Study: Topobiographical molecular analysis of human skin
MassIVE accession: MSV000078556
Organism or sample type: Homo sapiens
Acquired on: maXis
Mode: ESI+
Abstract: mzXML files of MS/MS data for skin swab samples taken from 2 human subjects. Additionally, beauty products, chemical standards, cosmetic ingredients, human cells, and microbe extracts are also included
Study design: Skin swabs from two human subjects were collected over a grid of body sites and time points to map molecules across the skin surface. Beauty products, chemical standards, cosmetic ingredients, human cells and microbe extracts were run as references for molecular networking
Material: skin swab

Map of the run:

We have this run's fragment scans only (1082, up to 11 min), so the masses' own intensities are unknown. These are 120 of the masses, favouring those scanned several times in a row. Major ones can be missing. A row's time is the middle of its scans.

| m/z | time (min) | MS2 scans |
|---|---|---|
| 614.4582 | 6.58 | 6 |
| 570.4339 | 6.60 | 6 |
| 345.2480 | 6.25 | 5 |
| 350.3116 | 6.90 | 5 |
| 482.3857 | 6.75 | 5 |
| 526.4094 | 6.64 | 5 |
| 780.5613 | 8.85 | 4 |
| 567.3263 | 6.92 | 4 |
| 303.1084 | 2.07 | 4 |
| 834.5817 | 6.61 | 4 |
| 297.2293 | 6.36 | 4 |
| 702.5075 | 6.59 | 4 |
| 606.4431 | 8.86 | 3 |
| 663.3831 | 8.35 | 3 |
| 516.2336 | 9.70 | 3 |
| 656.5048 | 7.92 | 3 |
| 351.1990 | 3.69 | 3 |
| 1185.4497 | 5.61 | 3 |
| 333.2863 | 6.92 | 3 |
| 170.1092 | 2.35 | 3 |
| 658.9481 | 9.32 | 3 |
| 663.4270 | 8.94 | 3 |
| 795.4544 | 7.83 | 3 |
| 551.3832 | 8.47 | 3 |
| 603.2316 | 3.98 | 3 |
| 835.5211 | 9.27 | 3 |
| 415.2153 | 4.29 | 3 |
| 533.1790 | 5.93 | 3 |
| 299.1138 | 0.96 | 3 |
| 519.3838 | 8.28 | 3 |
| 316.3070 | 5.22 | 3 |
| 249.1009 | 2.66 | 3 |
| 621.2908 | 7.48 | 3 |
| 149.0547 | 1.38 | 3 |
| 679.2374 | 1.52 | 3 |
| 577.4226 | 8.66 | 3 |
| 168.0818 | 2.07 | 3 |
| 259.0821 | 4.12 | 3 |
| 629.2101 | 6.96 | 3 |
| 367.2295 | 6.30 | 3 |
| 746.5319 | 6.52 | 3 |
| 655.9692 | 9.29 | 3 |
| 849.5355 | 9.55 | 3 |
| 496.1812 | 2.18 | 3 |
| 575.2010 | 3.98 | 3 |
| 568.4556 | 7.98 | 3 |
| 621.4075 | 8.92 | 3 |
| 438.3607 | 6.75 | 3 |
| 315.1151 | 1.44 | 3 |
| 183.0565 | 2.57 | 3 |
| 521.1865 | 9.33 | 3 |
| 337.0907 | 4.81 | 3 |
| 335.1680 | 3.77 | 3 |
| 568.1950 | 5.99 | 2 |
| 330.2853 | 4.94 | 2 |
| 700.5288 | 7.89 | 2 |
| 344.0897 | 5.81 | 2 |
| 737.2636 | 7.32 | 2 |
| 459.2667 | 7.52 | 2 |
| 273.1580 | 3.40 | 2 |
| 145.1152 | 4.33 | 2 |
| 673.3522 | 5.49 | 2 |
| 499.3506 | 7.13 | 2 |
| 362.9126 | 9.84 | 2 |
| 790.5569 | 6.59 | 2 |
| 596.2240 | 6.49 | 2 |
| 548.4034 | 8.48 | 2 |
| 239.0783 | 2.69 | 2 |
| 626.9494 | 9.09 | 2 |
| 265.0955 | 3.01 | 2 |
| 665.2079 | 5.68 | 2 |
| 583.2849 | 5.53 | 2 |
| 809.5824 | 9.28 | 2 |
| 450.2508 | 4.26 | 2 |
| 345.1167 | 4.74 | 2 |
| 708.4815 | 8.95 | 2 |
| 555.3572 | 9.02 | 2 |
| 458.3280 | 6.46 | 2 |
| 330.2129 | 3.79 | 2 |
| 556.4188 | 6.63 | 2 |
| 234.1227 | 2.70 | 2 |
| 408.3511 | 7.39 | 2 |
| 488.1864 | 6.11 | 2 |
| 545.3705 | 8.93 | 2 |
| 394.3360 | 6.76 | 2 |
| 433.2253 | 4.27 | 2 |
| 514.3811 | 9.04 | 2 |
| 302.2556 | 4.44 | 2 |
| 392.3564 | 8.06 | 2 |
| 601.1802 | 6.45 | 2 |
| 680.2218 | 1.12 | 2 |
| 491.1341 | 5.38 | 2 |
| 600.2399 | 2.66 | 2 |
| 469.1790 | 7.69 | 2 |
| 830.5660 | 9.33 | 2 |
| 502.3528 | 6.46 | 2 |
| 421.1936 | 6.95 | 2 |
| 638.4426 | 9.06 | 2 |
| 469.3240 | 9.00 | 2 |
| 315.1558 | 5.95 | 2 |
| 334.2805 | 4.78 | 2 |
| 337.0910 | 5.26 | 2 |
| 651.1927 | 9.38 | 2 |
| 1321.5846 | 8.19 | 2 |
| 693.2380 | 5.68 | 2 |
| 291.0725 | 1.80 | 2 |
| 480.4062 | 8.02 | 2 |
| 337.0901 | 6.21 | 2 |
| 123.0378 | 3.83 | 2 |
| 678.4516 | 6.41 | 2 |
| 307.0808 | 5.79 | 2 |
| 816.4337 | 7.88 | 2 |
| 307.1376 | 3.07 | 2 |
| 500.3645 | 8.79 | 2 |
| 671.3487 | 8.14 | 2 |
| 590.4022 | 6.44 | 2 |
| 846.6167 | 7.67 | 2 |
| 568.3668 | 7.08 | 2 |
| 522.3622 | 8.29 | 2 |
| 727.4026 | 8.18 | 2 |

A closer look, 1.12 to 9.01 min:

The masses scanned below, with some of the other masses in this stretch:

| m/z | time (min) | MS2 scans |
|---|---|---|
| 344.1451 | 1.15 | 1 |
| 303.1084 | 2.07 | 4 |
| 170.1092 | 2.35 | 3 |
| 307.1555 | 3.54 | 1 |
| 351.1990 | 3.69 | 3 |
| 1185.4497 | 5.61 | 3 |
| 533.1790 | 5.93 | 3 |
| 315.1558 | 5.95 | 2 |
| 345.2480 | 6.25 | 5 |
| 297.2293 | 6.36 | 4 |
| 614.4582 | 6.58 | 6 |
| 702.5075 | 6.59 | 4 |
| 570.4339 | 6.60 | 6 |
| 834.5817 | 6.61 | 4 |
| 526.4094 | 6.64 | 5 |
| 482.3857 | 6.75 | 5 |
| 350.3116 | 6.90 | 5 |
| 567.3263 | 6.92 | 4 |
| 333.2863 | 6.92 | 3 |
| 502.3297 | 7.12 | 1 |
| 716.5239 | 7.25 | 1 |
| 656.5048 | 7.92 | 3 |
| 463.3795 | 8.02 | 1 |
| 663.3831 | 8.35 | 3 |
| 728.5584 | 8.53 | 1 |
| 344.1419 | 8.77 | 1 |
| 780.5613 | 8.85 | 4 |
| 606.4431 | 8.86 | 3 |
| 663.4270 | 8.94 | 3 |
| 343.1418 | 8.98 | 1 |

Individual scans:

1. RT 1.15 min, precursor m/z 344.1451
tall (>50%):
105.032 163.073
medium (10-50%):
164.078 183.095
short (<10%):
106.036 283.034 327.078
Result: Best ion formula, uncertain: C19H22NO5+. A better scan would help confirm this.
Assigned peaks:
105.032: C7H5O+
163.073: C10H11O2+

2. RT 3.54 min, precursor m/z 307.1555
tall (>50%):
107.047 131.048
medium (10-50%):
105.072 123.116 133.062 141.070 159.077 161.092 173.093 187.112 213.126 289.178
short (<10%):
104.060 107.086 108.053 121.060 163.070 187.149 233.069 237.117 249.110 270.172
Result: Best ion formula, uncertain: C17H23O5+.
Assigned peaks:
107.047: C7H7O+
107.086: C8H11+
123.116: C9H15+
131.048: C9H7O+
141.070: C11H9+
187.112: C13H15O+
187.149: C14H19+
213.126: C15H17O+ (C2H6O4 lost)
249.110: C14H17O4+ (C3H6O lost)

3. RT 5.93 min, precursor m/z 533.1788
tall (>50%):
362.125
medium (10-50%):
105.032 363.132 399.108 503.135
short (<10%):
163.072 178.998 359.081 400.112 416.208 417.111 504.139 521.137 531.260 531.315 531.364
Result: Best ion formula, uncertain: C30H29O9+. Another ion of the same compound would help confirm this.
Assigned peaks:
105.032: C7H5O+
363.132: C26H19O2+
399.108: C21H19O8+
503.135: C28H23O9+ (C2H6 lost)

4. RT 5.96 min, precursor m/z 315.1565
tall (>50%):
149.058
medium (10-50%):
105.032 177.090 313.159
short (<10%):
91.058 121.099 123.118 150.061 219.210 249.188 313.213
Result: Best ion formula, uncertain: C17H24NaO4+.
Assigned peaks:
177.090: C11H13O2+
Possible structures for C17H24O4 [M+Na]+ (probability):
2-octanoyloxyethyl benzoate, CCCCCCCC(=O)OCCOC(=O)c1ccccc1 (0.19)
2-(2-ethylhexanoyloxy)ethyl benzoate, CCCCC(CC)C(=O)OCCOC(=O)c1ccccc1 (0.05)
none of these (0.76)

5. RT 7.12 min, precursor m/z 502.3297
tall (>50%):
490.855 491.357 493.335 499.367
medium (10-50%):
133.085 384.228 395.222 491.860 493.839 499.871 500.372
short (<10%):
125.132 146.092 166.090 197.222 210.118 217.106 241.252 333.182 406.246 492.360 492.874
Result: Best ion formula, uncertain: C25H48N3O5S+. The call may need more than this one scan. Some main peaks are unassigned, so the spectrum may be mixed.

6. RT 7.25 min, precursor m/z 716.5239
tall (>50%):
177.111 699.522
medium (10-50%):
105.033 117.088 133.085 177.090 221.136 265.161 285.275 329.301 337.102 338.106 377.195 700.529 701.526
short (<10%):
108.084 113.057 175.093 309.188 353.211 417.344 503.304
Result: Best ion formula, uncertain: C35H74NO13+.
Assigned peaks:
105.033: C7H5O+
133.085: C6H13O3+
177.090: C11H13O2+
177.111: C8H17O4+
221.136: C10H21O5+
265.161: C12H25O6+
285.275: C18H37O2+
309.188: C14H29O7+
329.301: C20H41O3+
338.106: C12H20NO10+
353.211: C23H29O3+
377.195: C21H29O6+
503.304: C22H47O12+
Possible structures for C35H70O13 [M+NH4]+ (probability):
CCCCCCCCCCCCCCOCCOCCOCCOCCOCCOCCOCCOCCOCCOCCOC(=O)O (in silico) (0.14)
none of these (0.86)

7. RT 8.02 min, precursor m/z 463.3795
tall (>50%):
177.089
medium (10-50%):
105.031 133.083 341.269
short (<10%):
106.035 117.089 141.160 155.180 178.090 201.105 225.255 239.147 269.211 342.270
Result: Best ion formula, uncertain: C29H51O4+.
Assigned peaks:
117.089: C6H13O2+
155.180: C11H23+
177.089: C11H13O2+
225.255: C16H33+
269.211: C16H29O3+
341.269: C20H37O4+
Possible structures for C29H50O4 [M+H]+ (probability):
Alpha-Tocospiro A, CC(=O)C1(O)C(C)=C(C)C(=O)C12CCC(C)(CCCC(C)CCCC(C)CCCC(C)C)O2 (0.29)
CC(=O)C12OC(C)(CCCC(C)CCCC(C)CCCC(C)C)CCC1(O)C(=O)C(C)=C2C (0.04)
none of these (0.67)

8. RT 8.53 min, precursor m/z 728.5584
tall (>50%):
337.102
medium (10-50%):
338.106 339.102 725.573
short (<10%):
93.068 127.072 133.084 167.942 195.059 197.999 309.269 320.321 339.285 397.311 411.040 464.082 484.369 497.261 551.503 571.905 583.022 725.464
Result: Best ion formula, uncertain: C41H79NO7P+.

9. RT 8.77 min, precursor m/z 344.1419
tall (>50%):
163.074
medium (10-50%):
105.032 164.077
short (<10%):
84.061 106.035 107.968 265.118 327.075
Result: Best ion formula, uncertain: C16H23O8+. What was isolated is the M+1 isotope of that ion.

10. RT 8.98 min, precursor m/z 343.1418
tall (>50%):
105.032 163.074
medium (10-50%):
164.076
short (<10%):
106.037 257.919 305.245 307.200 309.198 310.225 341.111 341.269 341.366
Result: Best ion formula, uncertain: C16H23O8+. A better scan would help confirm this.
Assigned peaks:
105.032: C7H5O+
163.074: C10H11O2+

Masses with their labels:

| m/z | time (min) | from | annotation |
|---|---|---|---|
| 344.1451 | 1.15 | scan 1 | tentatively C19H22NO5+ |
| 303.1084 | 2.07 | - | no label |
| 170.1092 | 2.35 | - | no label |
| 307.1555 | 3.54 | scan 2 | tentatively C17H23O5+ |
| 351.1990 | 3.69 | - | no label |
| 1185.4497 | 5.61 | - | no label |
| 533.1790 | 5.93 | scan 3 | tentatively C30H29O9+ |
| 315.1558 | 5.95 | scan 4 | tentatively C17H24NaO4+ |
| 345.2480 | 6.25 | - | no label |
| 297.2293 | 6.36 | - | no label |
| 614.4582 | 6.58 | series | likely a PEG-type polymer or detergent, one of a series with steps of C2H4O |
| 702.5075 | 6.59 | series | likely a PEG-type polymer or detergent, one of a series with steps of C2H4O |
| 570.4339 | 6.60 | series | likely a PEG-type polymer or detergent, one of a series with steps of C2H4O |
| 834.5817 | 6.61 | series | likely a PEG-type polymer or detergent, one of a series with steps of C2H4O |
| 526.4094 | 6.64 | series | likely a PEG-type polymer or detergent, one of a series with steps of C2H4O |
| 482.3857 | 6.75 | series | likely a PEG-type polymer or detergent, one of a series with steps of C2H4O |
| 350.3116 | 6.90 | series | likely a PEG-type polymer or detergent, one of a series with steps of C2H4O |
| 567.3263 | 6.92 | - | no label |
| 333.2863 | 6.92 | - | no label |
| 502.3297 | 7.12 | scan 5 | tentatively C25H48N3O5S+ (the spectrum may be mixed) |
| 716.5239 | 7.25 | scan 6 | tentatively C35H74NO13+ |
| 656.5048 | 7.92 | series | likely a PEG-type polymer or detergent, one of a series with steps of C2H4O |
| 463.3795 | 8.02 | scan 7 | tentatively C29H51O4+ |
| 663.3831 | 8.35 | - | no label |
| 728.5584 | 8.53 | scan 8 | tentatively C41H79NO7P+ |
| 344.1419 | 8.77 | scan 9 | perhaps an isotope peak of C16H23O8+ |
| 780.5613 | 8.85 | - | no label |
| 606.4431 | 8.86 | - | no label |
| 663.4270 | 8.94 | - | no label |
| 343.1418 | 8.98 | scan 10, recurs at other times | tentatively C16H23O8+ (perhaps background, or a peak's tail) |